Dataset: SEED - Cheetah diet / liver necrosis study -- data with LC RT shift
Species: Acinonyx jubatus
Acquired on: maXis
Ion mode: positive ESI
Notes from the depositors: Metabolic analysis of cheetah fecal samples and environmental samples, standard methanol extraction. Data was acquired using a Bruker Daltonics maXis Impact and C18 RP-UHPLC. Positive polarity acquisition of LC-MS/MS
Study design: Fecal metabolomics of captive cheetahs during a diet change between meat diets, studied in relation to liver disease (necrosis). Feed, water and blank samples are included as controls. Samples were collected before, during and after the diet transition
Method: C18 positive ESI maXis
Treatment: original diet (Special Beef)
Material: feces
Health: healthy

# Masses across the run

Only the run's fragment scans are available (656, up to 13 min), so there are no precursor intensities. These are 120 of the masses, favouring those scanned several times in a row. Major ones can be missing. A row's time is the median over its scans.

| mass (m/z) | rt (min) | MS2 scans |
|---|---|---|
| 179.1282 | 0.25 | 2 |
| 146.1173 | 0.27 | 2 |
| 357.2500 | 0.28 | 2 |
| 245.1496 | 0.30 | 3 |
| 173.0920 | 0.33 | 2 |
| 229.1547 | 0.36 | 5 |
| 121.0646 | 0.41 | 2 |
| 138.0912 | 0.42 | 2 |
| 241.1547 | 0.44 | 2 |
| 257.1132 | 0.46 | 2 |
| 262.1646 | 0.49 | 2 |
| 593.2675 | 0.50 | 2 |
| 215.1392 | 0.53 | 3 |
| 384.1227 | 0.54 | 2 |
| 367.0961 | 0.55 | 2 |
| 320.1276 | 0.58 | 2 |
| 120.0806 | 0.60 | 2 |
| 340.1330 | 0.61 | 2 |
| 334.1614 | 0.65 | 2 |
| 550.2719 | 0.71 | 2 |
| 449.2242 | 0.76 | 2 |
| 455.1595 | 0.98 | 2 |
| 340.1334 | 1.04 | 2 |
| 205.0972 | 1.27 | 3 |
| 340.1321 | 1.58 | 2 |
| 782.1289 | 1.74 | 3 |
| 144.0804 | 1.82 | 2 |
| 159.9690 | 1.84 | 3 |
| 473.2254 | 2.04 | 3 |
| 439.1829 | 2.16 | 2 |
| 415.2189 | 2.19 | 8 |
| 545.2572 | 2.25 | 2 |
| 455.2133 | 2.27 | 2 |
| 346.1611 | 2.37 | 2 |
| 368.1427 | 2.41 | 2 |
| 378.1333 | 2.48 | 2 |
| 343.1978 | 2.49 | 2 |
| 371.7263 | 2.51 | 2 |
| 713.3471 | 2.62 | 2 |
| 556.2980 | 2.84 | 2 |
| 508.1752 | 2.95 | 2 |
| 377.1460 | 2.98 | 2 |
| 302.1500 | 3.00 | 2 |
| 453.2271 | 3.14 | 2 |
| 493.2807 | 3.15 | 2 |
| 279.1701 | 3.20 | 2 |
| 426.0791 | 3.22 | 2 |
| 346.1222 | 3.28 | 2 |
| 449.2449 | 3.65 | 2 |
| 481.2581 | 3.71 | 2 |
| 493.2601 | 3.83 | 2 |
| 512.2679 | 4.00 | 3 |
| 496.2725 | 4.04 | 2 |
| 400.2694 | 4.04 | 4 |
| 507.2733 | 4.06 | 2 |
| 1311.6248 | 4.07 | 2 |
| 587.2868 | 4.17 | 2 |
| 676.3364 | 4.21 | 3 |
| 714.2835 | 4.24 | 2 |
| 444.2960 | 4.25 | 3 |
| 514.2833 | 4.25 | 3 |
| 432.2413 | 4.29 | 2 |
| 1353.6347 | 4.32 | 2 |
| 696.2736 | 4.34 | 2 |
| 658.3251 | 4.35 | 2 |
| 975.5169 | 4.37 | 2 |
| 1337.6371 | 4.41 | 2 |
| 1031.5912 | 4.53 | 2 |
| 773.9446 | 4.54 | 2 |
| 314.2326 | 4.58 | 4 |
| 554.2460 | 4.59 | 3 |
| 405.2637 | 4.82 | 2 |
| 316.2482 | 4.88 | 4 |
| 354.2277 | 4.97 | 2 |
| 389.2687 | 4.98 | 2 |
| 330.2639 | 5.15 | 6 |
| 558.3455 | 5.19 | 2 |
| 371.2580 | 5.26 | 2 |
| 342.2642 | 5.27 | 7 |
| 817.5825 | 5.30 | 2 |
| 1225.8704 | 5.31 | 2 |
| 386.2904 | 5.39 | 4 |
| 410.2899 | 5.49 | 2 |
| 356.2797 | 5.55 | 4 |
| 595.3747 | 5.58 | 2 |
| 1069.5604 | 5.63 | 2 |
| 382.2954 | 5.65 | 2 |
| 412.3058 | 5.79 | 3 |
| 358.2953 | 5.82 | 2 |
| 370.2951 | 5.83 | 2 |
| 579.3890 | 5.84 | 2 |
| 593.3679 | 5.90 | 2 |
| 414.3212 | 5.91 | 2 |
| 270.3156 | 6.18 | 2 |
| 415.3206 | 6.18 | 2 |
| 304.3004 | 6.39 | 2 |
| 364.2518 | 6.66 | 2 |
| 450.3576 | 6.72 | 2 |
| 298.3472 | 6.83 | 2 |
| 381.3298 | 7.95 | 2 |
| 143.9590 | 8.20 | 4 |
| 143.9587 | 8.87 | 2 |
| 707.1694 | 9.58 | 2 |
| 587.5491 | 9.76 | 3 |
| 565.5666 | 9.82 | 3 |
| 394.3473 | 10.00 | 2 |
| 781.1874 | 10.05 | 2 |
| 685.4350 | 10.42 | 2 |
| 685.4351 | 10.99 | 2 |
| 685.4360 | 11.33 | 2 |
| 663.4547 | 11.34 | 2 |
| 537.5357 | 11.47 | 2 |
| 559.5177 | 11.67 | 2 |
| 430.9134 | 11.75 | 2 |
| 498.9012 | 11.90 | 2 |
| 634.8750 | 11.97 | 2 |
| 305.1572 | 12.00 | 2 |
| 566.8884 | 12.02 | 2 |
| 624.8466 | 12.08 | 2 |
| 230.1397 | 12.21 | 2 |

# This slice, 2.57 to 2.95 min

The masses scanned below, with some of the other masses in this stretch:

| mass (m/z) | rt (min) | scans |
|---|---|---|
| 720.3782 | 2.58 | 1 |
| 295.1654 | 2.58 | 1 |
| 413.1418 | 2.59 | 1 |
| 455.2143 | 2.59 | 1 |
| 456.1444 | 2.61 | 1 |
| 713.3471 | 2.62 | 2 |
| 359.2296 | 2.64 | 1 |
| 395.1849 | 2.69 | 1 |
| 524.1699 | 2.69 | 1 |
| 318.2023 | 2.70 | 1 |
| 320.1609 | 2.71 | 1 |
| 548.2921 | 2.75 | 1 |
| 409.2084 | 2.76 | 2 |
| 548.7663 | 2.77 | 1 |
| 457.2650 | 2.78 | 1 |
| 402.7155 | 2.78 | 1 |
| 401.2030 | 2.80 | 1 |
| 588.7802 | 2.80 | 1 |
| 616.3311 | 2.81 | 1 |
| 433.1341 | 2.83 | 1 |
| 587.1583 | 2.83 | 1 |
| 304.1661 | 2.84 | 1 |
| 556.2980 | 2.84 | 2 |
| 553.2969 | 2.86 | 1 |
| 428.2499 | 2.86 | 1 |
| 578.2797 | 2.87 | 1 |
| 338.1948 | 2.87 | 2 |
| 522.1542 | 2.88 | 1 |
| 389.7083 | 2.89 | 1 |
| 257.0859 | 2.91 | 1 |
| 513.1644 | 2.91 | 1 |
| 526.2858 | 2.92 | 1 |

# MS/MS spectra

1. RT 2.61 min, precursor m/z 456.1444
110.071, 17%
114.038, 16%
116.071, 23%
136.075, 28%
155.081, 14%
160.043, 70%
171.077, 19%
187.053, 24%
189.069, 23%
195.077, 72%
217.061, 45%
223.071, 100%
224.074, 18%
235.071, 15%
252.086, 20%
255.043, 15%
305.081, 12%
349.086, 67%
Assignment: Small ions: 136.075 C8H10NO+, 116.071 C5H10NO2+, 110.071 C5H8N3+.

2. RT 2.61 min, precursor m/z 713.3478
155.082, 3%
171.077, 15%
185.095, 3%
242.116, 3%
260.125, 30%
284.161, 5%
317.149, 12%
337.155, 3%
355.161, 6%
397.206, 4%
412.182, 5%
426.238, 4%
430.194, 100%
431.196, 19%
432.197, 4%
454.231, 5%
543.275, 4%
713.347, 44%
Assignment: Best ion formula, uncertain: C30H49N8O12+. Confidence 0.77. Class: Polypeptides.
Fragment ions: 171.077: C7H11N2O3+; 260.125: C11H14N7O+; 317.149: C17H21N2O4+; 430.194: C17H28N5O8+; 713.347: precursor

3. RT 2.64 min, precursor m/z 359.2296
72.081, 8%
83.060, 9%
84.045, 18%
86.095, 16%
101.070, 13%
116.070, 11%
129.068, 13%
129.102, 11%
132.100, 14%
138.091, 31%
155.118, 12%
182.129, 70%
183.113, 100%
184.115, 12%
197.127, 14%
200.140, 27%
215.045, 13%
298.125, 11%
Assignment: Tentatively Gln-Val-Leu, CC(C)CC(NC(=O)C(NC(=O)C(N)CCC(N)=O)C(C)C)C(=O)O or a related isomer (C16H30N4O5, [M+H]+). Confidence 0.52.
Structure candidates for C16H30N4O5 [M+H]+, most likely first: Gln-Val-Leu, CC(C)CC(NC(=O)C(NC(=O)C(N)CCC(N)=O)C(C)C)C(=O)O 0.37; Gln-Val-Ile, CCC(C)C(NC(=O)C(NC(=O)C(N)CCC(N)=O)C(C)C)C(=O)O 0.11; something else 0.52
Fragment ions: 72.081: C4H10N+; 83.060: C4H7N2+; 84.045: C4H6NO+; 101.070: C4H9N2O+; 116.070: C5H10NO2+; 129.102: C6H13N2O+; 138.091: C8H12NO+; 155.118: C8H15N2O+; 182.129: C9H16N3O+ (loss of C7H15NO4); 183.113: C9H15N2O2+ (loss of C7H16N2O3); 200.140: C9H18N3O2+ (loss of C7H13NO3)

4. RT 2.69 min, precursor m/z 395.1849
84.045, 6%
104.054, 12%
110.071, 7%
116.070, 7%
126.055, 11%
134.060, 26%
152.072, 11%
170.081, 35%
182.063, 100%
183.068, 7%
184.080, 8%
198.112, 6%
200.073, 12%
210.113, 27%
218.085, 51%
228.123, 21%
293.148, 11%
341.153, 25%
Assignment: Neutral losses: 3 H2O to 341.153. Small ions: 170.081 C8H12NO3+, 126.055 C6H8NO2+, 110.071 C5H8N3+, 84.045 C4H6NO+. Tentative formulas, best first: C16H31N2O7S+ 0.14.

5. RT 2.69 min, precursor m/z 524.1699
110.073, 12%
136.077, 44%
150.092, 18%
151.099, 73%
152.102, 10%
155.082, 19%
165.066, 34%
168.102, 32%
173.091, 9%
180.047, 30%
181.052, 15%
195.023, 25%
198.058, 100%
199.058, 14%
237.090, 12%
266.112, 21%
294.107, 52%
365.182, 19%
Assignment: Best ion formula, uncertain: C23H30N3O9S+. Confidence 0.65.
Fragment ions: 151.099: C9H13NO+•; 155.082: C7H11N2O2+; 165.066: C8H9N2O2+; 168.102: C9H14NO2+; 173.091: C7H13N2O3+; 180.047: C9H10NOS+; 198.058: C9H12NO2S+; 199.058: C13H11S+; 294.107: C19H18OS+•; 365.182: C19H27NO6+•

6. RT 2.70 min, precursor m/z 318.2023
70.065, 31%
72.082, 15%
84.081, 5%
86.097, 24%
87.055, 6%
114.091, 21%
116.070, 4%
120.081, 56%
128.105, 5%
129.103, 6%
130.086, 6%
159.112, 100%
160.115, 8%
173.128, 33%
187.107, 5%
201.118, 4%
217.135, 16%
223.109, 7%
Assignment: C14H28N3O5+; most likely C14H27N3O5 as [M+H]+. No structure assigned. Confidence 0.92. Class: Carboxylic acids and derivatives.
Structure candidates for C14H27N3O5 [M+H]+, most likely first: Ser-Val-Ile, CCC(C)C(NC(=O)C(NC(=O)C(N)CO)C(C)C)C(=O)O 0.20; Ser-Val-Leu, CC(C)CC(NC(=O)C(NC(=O)C(N)CO)C(C)C)C(=O)O 0.15; Ser-Leu-Val, CC(C)CC(NC(=O)C(N)CO)C(=O)NC(C(=O)O)C(C)C 0.07; something else 0.58
Fragment ions: 70.065: C4H8N+; 72.082: C4H10N+; 84.081: C5H10N+; 86.097: C5H12N+; 87.055: C3H7N2O+; 114.091: C6H12NO+; 116.070: C5H10NO2+; 120.081: C8H10N+; 129.103: C6H13N2O+ (loss of C8H15NO4); 130.086: C6H12NO2+ (loss of C8H16N2O3); 159.112: C7H15N2O2+ (loss of C7H13NO3); 173.128: C8H17N2O2+ (loss of C6H11NO3); 187.107: C8H15N2O3+ (loss of C6H13NO2)

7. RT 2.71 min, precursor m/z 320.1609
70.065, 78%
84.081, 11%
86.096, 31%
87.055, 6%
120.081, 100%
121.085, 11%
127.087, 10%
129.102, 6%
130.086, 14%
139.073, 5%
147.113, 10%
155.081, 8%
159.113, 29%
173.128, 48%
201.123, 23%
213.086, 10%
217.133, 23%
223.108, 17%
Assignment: Likely Pro-Phe-Gly, O=C(O)CNC(=O)C(Cc1ccccc1)NC(=O)C1CCCN1 or a close isomer (C16H21N3O4, [M+H]+). Confidence 0.73. Class: Polypeptides.
Fragment ions: 70.065: C4H8N+; 84.081: C5H10N+; 86.096: C5H12N+; 87.055: C3H7N2O+; 120.081: C8H10N+; 127.087: C6H11N2O+ (loss of C10H11NO3); 129.102: C6H13N2O+ (loss of C10H9NO3); 130.086: C6H12NO2+ (loss of C10H10N2O2); 147.113: C6H15N2O2+ (loss of C10H7NO2); 155.081: C7H11N2O2+ (loss of C9H11NO2); 159.113: C7H15N2O2+ (loss of C9H7NO2); 173.128: C8H17N2O2+ (loss of C8H5NO2); 201.123: C9H17N2O3+ (loss of C7H5NO); 213.086: C9H13N2O4+ (loss of C7H9N); 217.133: C13H17N2O+ (loss of C3H5NO3); 223.108: C11H15N2O3+ (loss of C5H7NO)

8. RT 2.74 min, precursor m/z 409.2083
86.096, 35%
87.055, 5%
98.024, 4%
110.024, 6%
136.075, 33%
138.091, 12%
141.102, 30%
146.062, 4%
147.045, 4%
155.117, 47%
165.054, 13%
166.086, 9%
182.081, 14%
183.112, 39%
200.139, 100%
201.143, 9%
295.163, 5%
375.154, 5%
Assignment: Tentatively Asn-Leu-Tyr, CC(C)CC(NC(=O)C(N)CC(N)=O)C(=O)NC(Cc1ccc(O)cc1)C(=O)O or a related isomer (C19H28N4O6, [M+H]+). Confidence 0.52. Class: Polypeptides.
Structure candidates for C19H28N4O6 [M+H]+, most likely first: Asn-Leu-Tyr, CC(C)CC(NC(=O)C(N)CC(N)=O)C(=O)NC(Cc1ccc(O)cc1)C(=O)O 0.42; Asn-Ile-Tyr, CCC(C)C(NC(=O)C(N)CC(N)=O)C(=O)NC(Cc1ccc(O)cc1)C(=O)O 0.10; something else 0.48
Fragment ions: 86.096: C5H12N+; 87.055: C3H7N2O+; 98.024: C4H4NO2+; 110.024: C5H4NO2+; 136.075: C8H10NO+; 138.091: C8H12NO+; 141.102: C7H13N2O+; 155.117: C8H15N2O+; 165.054: C9H9O3+; 166.086: C9H12NO2+; 182.081: C9H12NO3+; 183.112: C9H15N2O2+; 200.139: C9H18N3O2+

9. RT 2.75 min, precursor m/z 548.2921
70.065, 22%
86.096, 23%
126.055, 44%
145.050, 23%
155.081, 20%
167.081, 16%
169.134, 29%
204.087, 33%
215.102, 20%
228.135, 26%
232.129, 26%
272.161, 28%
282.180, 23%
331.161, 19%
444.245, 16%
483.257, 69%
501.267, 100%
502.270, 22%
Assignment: Small ions: 169.134 C9H17N2O+, 145.050 C7H5N4+, 126.055 C6H8NO2+, 86.096 C5H12N+, 70.065 C4H8N+.

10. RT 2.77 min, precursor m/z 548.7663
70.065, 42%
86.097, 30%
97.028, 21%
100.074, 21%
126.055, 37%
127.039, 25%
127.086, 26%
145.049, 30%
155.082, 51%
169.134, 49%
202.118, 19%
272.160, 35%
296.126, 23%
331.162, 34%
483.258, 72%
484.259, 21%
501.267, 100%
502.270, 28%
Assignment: Small ions: 169.134 C9H17N2O+, 155.082 C7H11N2O2+, 127.039 C6H7O3+, 126.055 C6H8NO2+, 97.028 C5H5O2+, 86.097 C5H12N+, 70.065 C4H8N+.

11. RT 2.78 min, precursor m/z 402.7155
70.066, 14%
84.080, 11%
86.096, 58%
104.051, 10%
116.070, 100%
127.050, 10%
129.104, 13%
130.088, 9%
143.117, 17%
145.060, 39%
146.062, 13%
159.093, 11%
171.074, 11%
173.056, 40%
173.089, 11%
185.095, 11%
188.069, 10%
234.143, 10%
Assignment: Small ions: 145.060 C5H9N2O3+, 127.050 C5H7N2O2+, 116.070 C5H10NO2+, 86.096 C5H12N+, 84.080 C5H10N+, 70.066 C4H8N+.

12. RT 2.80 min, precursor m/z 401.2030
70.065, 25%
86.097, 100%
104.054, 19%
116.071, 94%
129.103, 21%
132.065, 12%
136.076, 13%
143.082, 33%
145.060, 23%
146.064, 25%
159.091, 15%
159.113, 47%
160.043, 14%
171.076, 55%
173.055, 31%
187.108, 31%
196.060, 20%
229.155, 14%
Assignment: Small ions: 171.076 C7H11N2O3+, 159.113 C7H15N2O2+, 145.060 C5H9N2O3+, 143.082 C6H11N2O2+, 136.076 C8H10NO+, 132.065 C5H10NO3+, 116.071 C5H10NO2+, 86.097 C5H12N+, 70.065 C4H8N+.

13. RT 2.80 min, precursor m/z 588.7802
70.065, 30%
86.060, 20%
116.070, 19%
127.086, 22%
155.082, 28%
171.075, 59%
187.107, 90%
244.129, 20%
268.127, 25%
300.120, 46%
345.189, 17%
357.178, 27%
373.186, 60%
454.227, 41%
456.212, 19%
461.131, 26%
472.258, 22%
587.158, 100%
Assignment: Small ions: 127.086 C6H11N2O+, 116.070 C5H10NO2+, 86.060 C4H8NO+, 70.065 C4H8N+.

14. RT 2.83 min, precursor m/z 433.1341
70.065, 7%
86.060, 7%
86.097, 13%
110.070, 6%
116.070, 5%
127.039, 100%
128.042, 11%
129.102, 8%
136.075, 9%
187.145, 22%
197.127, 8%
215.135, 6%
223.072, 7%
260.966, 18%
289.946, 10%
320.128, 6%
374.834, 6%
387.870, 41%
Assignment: Small ions: 127.039 C6H7O3+, 116.070 C5H10NO2+, 86.097 C5H12N+, 86.060 C4H8NO+, 70.065 C4H8N+.

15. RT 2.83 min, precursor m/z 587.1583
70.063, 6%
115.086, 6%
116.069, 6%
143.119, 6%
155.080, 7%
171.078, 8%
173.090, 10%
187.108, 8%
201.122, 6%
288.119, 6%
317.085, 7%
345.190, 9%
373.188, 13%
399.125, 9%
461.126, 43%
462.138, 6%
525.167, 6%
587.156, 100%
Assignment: Small ions: 115.086 C5H11N2O+.

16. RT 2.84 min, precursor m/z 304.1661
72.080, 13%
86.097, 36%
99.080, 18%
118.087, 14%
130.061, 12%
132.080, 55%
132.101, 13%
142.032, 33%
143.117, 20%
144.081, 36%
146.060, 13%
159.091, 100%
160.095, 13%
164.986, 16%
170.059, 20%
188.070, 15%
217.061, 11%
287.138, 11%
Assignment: Best ion formula, uncertain: C16H22N3O3+. Confidence 0.59. Class: Carboxylic acids and derivatives.
Fragment ions: 72.080: C4H10N+; 86.097: C5H12N+; 99.080: C6H11O+; 118.087: C5H12NO2+ (loss of C11H10N2O); 130.061: C4H8N3O2+ (loss of C12H14O); 132.080: C9H10N+ (loss of C7H12N2O3); 132.101: C6H14NO2+ (loss of C10H8N2O); 143.117: C7H15N2O+ (loss of C9H7NO2); 144.081: C10H10N+ (loss of C6H12N2O3); 146.060: C9H8NO+ (loss of C7H14N2O2); 159.091: C10H11N2+ (loss of C6H11NO3); 170.059: C11H8NO+ (loss of C5H14N2O2); 188.070: C11H10NO2+ (loss of C5H12N2O); 217.061: C11H9N2O3+ (loss of C5H13N); 287.138: C16H19N2O3+ (loss of NH3)

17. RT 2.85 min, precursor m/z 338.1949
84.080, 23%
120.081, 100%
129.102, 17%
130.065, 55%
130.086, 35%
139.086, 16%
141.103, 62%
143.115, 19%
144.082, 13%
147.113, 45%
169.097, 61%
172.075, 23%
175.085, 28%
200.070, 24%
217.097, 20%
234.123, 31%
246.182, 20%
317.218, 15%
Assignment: Small ions: 147.113 C6H15N2O2+, 141.103 C7H13N2O+, 130.086 C6H12NO2+, 130.065 C9H8N+, 129.102 C6H13N2O+, 120.081 C8H10N+, 84.080 C5H10N+.

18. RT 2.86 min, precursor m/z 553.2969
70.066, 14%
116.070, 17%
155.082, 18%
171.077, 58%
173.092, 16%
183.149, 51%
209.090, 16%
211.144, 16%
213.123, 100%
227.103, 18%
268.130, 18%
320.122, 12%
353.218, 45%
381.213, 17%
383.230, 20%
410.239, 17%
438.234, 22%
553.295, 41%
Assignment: Small ions: 173.092 C7H13N2O3+, 155.082 C7H11N2O2+, 116.070 C5H10NO2+.

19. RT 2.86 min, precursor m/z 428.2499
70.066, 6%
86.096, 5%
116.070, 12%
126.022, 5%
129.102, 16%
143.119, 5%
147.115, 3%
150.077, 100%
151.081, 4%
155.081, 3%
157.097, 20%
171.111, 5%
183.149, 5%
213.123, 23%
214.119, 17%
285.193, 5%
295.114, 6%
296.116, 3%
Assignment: C19H34N5O6+; most likely C19H33N5O6 as [M+H]+. No structure assigned. Confidence 0.87. Class: Polypeptides. This scan alone may not settle the call.
Fragment ions: 70.066: C4H8N+; 86.096: C5H12N+; 116.070: C5H10NO2+; 129.102: C6H13N2O+; 150.077: C6H8N5+; 157.097: C7H13N2O2+; 183.149: C10H19N2O+; 213.123: C10H17N2O3+

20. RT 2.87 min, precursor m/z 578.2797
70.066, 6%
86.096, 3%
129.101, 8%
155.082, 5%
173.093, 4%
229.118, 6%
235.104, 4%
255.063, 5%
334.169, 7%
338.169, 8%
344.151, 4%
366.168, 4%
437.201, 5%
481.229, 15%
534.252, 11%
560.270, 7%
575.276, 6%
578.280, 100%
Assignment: Best ion formula, uncertain: C25H41N5NaO9+. Confidence 0.54.
Fragment ions: 70.066: C4H8N+; 86.096: C5H12N+; 129.101: C6H13N2O+; 173.093: C10H14NaO+; 229.118: C10H17N2O4+; 235.104: C7H15N4O5+; 334.169: C10H25N5NaO6+; 338.169: C14H25N3NaO5+; 481.229: C22H33N4O8+ (loss of C3H8NNaO); 534.252: C23H37N5NaO8+ (loss of C2H4O); 560.270: C25H39N5NaO8+ (loss of H2O); 578.280: precursor

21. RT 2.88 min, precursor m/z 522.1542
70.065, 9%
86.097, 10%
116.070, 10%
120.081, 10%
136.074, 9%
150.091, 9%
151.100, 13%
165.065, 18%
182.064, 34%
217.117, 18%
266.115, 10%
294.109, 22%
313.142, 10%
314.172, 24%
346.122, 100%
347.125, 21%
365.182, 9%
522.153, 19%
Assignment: C23H28N3O9S+; most likely C23H27N3O9S as [M+H]+. No structure assigned. Confidence 0.72. Class: Organooxygen compounds. This scan alone may not settle the call.
Fragment ions: 70.065: C4H8N+; 86.097: C5H12N+; 116.070: C5H10NO2+; 120.081: C8H10N+; 150.091: C9H12NO+; 151.100: C9H13NO+•; 165.065: C8H9N2O2+; 182.064: C9H12NOS+; 217.117: C9H17N2O4+; 346.122: C17H20N3O3S+ (loss of C6H8O6); 522.153: precursor

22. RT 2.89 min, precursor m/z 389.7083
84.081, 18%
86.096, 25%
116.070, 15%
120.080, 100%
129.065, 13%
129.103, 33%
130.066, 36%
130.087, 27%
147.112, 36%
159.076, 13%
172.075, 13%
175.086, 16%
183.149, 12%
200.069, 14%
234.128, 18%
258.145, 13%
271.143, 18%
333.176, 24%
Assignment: Small ions: 159.076 C6H11N2O3+, 147.112 C6H15N2O2+, 130.087 C6H12NO2+, 129.103 C6H13N2O+, 129.065 C5H9N2O2+, 120.080 C8H10N+, 86.096 C5H12N+, 84.081 C5H10N+.

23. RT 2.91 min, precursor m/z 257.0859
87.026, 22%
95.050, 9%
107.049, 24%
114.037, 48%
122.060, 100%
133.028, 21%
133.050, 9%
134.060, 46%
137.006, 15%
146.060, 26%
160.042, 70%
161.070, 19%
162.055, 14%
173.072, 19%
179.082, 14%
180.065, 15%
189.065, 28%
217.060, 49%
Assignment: Small ions: 133.050 C5H9O4+, 107.049 C7H7O+.

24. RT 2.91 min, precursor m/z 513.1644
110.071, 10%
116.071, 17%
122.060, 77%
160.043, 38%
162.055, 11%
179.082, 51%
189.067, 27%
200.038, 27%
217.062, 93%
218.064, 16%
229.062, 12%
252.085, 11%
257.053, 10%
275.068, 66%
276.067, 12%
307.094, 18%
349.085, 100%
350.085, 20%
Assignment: Small ions: 122.060 C7H8NO+, 116.071 C5H10NO2+.

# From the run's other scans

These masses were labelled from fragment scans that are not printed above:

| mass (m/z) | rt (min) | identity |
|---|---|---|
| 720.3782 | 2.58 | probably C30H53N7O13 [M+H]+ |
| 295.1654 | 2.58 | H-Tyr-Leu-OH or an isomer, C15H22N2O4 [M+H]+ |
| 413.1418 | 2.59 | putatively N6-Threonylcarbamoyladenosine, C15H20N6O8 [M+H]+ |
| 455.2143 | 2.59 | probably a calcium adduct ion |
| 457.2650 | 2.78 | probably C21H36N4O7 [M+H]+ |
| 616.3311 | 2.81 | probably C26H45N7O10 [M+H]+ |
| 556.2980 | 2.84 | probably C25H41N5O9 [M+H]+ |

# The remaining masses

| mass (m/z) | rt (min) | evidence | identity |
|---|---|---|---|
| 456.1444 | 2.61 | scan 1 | unassigned |
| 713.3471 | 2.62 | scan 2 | tentatively C30H49N8O12+ |
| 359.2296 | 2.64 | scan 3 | tentatively Gln-Val-Leu or an isomer, C16H30N4O5 [M+H]+ |
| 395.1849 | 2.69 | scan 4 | unassigned |
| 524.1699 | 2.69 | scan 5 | tentatively C23H30N3O9S+ |
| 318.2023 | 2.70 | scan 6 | probably C14H27N3O5 [M+H]+ |
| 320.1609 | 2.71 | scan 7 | likely Pro-Phe-Gly or an isomer, C16H21N3O4 [M+H]+ |
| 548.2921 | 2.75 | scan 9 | unassigned |
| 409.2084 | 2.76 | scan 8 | tentatively Asn-Leu-Tyr or an isomer, C19H28N4O6 [M+H]+ |
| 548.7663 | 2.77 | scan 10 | unassigned |
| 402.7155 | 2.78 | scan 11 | unassigned |
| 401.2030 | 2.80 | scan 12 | unassigned |
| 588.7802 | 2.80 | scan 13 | unassigned |
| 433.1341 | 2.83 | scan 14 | unassigned |
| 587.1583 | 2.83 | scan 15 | unassigned |
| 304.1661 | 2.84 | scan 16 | tentatively C16H22N3O3+ |
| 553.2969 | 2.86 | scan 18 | unassigned |
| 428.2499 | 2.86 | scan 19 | probably C19H33N5O6 [M+H]+ |
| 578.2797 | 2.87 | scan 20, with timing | probably [M+Na]+ of the molecule that gives 556.2980 (C25H41N5O9) |
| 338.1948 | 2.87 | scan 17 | unassigned |
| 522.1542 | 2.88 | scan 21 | probably C23H27N3O9S [M+H]+ |
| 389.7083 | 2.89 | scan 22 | unassigned |
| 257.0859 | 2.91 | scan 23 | unassigned |
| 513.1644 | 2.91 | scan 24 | unassigned |
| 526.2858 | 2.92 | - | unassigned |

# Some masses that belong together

- At 2.84 min, 2 masses probably come from one molecule, C25H41N5O9: 556.2980 [M+H]+ and 578.2797 [M+Na]+.